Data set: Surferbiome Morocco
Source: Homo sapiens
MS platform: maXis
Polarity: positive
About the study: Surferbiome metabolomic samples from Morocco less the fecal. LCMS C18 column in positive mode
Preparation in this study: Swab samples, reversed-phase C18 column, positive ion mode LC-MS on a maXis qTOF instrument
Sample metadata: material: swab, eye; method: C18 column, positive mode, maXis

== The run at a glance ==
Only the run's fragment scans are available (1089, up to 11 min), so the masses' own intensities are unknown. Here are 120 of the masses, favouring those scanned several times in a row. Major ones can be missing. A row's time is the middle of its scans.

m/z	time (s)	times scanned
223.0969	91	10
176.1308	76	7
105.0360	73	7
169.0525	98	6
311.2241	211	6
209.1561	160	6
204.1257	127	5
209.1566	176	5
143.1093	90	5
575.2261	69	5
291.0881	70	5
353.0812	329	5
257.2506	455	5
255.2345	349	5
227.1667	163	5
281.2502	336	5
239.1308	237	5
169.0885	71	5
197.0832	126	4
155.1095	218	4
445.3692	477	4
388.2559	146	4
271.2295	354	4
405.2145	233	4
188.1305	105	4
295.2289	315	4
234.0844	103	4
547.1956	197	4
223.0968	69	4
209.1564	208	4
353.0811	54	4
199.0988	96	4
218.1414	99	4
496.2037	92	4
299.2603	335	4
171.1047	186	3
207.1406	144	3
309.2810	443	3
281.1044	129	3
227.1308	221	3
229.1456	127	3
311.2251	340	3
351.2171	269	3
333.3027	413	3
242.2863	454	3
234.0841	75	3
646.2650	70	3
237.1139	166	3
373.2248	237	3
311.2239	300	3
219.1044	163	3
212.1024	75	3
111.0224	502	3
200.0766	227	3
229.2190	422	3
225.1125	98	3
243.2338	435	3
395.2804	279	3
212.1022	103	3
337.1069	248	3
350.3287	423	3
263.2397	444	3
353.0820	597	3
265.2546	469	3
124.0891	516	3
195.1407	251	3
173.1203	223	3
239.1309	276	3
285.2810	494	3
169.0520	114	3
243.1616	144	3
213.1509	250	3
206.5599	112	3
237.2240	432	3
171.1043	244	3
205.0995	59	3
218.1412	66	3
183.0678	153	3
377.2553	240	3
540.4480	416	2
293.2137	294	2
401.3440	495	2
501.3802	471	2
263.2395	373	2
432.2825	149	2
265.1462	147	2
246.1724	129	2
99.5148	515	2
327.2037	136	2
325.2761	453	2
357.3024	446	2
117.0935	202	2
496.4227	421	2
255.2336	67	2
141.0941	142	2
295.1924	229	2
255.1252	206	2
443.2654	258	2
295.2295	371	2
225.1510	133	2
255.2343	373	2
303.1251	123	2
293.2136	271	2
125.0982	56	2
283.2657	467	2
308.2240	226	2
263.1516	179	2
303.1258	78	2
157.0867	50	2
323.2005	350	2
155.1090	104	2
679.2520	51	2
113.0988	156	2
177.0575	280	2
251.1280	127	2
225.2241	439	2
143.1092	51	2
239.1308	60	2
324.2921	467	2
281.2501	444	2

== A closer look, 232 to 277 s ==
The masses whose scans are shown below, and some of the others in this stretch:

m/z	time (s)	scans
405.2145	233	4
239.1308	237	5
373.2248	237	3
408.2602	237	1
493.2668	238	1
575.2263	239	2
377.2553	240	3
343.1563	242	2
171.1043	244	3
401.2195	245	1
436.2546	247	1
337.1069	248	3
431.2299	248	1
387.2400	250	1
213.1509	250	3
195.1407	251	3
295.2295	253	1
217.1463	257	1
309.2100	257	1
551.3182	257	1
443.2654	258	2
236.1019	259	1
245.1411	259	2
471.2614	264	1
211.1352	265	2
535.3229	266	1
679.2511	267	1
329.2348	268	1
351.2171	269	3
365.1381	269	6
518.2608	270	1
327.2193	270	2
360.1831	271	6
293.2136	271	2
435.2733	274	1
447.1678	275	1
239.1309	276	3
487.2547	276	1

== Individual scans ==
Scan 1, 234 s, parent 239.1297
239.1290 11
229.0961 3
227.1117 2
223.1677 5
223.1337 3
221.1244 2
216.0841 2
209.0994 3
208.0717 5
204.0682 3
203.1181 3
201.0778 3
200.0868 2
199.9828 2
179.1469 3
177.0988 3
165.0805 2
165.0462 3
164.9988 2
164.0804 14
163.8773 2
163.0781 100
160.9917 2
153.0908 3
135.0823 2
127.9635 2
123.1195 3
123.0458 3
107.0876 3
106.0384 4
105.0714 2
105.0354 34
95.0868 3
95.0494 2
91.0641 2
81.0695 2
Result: Ion C13H19O4+, likely [M+H]+ of C13H18O4; structure open. Likely class: Benzene and substituted derivatives.
Annotated peaks:
105.0354 C7H5O+
163.0781 C10H11O2+ loss of C3H8O2
239.1290 C13H19O4+ (precursor)
Candidates for C13H18O4 [M+H]+, with the chance of each:
1-(2-hydroxypropoxy)propan-2-yl benzoate, CC(O)COCC(C)OC(=O)c1ccccc1 0.19
1-(1-hydroxypropan-2-yloxy)propan-2-yl benzoate, CC(CO)OCC(C)OC(=O)c1ccccc1 0.09
2-(2-hydroxypropoxy)propyl benzoate, CC(O)COC(C)COC(=O)c1ccccc1 0.08
3-(3-hydroxypropoxy)propyl benzoate, O=C(OCCCOCCCO)c1ccccc1 0.06
2-(1-hydroxypropan-2-yloxy)propyl benzoate, CC(CO)OC(C)COC(=O)c1ccccc1 0.04
none of these 0.54

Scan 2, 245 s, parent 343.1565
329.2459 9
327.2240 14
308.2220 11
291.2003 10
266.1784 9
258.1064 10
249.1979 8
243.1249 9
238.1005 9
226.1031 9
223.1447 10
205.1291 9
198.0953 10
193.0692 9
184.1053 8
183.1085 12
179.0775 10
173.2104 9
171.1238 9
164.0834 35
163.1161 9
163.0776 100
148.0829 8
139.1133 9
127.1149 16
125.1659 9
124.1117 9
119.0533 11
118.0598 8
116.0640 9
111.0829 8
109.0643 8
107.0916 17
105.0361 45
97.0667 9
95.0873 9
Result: [M+H]+ of C20H22O5; probably Di(propylene glycol) dibenzoate, CC(COCC(C)OC(=O)c1ccccc1)OC(=O)c1ccccc1 or a near isomer.
Annotated peaks:
95.0873 C7H11+
97.0667 C6H9O+
105.0361 C7H5O+
109.0643 C7H9O+
111.0829 C7H11O+
139.1133 C9H15O+
163.0776 C10H11O2+
243.1249 C12H19O5+
Candidates for C20H22O5 [M+H]+, with the chance of each:
Di(propylene glycol) dibenzoate, CC(COCC(C)OC(=O)c1ccccc1)OC(=O)c1ccccc1 0.43
3-(3-benzoyloxypropoxy)propyl benzoate, O=C(OCCCOCCCOC(=O)c1ccccc1)c1ccccc1 0.08
2-(2-benzoyloxypropoxy)propyl benzoate, CC(COC(=O)c1ccccc1)OCC(C)OC(=O)c1ccccc1 0.06
none of these 0.43

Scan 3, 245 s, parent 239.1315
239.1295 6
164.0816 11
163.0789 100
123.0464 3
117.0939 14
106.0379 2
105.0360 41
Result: Tentative composition C13H19O4+. This scan alone may not settle the call. Much of the strong signal is not assigned to this ion.

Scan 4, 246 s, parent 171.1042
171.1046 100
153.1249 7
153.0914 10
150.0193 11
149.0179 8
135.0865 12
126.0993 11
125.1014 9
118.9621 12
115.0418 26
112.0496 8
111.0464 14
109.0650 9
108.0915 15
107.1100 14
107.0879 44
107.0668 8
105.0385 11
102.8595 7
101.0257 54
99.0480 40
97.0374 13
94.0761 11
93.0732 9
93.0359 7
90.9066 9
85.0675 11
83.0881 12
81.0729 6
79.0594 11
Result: The ion is C9H15O3+. This scan alone may not settle the call.

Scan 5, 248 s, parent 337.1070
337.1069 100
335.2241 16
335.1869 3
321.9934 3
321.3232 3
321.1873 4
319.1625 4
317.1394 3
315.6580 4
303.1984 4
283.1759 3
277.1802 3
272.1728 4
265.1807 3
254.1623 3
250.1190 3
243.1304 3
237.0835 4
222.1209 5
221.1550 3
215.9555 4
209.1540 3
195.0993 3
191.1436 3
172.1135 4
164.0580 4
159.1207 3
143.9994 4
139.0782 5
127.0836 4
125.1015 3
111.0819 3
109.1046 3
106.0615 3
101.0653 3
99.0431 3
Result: The ion is C18H18NaO5+. This ion alone may not settle the call.

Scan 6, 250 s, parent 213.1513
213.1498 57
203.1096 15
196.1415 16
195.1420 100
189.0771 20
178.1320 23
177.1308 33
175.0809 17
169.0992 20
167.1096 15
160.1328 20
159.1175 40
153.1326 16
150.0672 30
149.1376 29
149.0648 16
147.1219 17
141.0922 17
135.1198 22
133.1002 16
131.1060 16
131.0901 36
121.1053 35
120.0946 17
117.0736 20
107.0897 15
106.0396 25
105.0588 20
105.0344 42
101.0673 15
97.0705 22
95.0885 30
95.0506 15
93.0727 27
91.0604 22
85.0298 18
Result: Tentative composition C12H21O3+. Much of the strong signal is not assigned to this ion.

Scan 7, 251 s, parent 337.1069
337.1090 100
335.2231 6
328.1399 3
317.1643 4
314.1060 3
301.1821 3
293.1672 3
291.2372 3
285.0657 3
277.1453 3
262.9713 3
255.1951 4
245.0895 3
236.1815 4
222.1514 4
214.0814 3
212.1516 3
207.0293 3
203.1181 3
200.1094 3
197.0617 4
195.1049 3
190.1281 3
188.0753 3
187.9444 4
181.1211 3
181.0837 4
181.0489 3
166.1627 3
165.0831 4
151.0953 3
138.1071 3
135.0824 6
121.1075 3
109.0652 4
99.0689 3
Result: Tentative composition C18H18NaO5+. This ion alone may not settle the call.

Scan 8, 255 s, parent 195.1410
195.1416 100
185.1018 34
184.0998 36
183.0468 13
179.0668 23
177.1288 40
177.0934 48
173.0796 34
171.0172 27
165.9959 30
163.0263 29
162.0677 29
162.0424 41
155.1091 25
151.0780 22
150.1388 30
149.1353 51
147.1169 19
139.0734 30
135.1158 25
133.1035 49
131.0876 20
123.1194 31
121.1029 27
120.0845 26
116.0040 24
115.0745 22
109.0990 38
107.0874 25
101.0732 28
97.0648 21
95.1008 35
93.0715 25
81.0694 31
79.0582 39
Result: Tentative composition C12H19O2+.

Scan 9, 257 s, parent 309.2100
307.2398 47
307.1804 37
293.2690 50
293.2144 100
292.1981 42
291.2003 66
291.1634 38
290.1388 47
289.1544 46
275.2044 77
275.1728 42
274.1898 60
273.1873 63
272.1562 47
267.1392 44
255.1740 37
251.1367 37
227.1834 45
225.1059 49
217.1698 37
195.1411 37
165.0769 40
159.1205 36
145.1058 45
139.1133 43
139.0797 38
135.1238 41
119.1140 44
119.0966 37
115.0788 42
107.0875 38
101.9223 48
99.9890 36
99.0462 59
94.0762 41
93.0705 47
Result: Tentative composition C18H29O4+. Much of the strong signal is not assigned to this ion.

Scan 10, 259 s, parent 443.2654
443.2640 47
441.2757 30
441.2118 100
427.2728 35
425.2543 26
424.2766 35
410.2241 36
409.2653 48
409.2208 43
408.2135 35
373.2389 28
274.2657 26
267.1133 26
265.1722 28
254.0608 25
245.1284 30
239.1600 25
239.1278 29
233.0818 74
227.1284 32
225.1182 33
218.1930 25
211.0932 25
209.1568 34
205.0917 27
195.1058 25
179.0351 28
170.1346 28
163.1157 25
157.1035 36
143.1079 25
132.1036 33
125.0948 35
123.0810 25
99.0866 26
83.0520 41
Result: Losses from the precursor: H2O to 425.2543. No confident formula. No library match.

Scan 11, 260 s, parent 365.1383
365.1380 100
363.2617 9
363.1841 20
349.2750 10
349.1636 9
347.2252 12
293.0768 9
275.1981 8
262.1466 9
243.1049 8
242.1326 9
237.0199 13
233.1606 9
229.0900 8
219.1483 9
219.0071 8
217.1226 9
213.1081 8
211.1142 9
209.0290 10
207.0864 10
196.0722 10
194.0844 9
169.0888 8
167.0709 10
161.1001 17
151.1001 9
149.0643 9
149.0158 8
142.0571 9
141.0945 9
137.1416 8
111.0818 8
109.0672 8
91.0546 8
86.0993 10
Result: Tentative composition C20H22NaO5+. This ion alone may not settle the call.

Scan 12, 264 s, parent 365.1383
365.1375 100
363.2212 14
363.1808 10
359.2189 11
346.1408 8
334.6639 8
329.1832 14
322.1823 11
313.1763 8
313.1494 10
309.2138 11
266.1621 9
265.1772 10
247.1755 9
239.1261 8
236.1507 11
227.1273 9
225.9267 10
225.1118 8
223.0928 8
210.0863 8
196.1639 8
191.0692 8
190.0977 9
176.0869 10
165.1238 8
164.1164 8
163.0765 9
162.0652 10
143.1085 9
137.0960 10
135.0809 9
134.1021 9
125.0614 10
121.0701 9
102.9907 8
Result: The ion is C20H22NaO5+. This ion alone may not settle the call.

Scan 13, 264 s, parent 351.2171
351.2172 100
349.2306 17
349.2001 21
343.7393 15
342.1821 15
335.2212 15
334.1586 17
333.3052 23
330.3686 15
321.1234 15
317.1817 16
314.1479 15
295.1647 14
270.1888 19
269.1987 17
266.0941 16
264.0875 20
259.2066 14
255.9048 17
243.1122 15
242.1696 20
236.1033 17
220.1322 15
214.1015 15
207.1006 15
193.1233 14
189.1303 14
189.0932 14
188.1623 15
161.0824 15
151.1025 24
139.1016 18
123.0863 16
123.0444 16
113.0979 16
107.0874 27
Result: Tentative composition C18H32NaO5+. This ion alone may not settle the call.

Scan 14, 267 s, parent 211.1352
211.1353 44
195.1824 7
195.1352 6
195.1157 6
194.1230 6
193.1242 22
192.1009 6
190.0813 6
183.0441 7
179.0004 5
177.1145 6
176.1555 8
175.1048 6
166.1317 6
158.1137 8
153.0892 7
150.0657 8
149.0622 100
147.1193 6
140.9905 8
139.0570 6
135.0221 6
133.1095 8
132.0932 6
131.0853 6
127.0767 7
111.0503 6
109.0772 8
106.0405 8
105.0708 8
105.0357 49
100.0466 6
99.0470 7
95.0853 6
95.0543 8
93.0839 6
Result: Tentative composition C12H19O3+.
Annotated peaks:
95.0853 C7H11+
105.0357 C7H5O+
105.0708 C8H9+
127.0767 C7H11O2+ loss of C5H8O
131.0853 C10H11+
147.1193 C11H15+ loss of CH2O2 + H2O
149.0622 C9H9O2+
193.1242 C12H17O2+ loss of H2O
211.1353 C12H19O3+ (precursor)

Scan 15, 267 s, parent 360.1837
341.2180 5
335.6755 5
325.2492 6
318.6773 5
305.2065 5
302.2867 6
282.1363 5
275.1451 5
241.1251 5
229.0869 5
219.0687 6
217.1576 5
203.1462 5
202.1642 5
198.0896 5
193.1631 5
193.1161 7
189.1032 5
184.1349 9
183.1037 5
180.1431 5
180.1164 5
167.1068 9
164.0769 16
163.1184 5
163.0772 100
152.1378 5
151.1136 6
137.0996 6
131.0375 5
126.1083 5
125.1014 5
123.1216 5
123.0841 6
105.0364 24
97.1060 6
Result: Tentative composition C20H26NO5+.
Annotated peaks:
151.1136 C10H15O+
163.0772 C10H11O2+
167.1068 C10H15O2+
183.1037 C10H15O3+
184.1349 C10H18NO2+
203.1462 C14H19O+
219.0687 C12H11O4+
229.0869 C14H13O3+
241.1251 C16H17O2+
282.1363 C14H20NO5+ loss of C6H6

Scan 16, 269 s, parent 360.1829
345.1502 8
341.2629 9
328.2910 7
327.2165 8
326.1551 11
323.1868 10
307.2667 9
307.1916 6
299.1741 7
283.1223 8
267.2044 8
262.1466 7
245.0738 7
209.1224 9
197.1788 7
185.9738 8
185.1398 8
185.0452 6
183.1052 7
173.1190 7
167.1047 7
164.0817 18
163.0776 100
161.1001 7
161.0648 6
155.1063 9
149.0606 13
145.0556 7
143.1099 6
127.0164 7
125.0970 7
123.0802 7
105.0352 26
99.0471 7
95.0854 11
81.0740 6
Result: Tentative composition C20H26NO5+.
Annotated peaks:
95.0854 C7H11+
105.0352 C7H5O+
123.0802 C8H11O+
125.0970 C8H13O+
149.0606 C9H9O2+
155.1063 C9H15O2+
163.0776 C10H11O2+
173.1190 C9H17O3+
185.0452 C8H9O5+
262.1466 C15H20NO3+ loss of C5H6O2

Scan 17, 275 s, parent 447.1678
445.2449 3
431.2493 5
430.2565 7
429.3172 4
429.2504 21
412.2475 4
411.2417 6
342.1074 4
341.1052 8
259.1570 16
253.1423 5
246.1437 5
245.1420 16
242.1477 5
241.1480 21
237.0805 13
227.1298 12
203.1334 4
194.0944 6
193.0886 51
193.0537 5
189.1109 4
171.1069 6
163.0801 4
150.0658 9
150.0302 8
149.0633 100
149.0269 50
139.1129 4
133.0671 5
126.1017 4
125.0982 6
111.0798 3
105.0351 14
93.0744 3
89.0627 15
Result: The ion is C23H27O9+. This scan alone may not settle the call. Much of the strong signal is not assigned to this ion.

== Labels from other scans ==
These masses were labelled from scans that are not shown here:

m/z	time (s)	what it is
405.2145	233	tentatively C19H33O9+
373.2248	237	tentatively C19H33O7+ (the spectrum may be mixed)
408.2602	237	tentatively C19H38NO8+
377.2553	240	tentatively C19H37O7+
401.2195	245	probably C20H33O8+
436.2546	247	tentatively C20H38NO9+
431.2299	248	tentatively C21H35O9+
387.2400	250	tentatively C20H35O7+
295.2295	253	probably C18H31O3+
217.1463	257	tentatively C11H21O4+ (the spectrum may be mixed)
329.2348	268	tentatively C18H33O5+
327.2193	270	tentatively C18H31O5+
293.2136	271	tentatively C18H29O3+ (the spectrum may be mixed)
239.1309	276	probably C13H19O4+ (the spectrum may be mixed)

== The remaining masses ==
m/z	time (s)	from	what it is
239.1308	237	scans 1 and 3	probably C13H18O4 [M+H]+
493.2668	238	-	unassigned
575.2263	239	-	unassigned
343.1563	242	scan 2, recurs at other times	likely Di(propylene glycol) dibenzoate or an isomer, C20H22O5 [M+H]+, usually a lab contaminant (perhaps background, or a peak's tail)
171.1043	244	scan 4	probably C9H15O3+
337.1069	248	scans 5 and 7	probably C18H18NaO5+
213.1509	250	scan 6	tentatively C12H21O3+ (the spectrum may be mixed)
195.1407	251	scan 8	tentatively C12H19O2+
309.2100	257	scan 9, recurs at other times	tentatively C18H29O4+ (the spectrum may be mixed) (perhaps background, or a peak's tail)
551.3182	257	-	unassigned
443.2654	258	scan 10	unassigned
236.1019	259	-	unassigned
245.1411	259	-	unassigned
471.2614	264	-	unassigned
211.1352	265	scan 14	tentatively C12H19O3+
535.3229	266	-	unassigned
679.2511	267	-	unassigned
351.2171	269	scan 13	tentatively C18H32NaO5+
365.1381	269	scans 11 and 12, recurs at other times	tentatively C20H22NaO5+ (perhaps background, or a peak's tail)
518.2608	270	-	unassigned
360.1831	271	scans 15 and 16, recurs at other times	tentatively C20H26NO5+ (perhaps background, or a peak's tail)
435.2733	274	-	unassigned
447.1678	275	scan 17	probably C23H27O9+ (the spectrum may be mixed)
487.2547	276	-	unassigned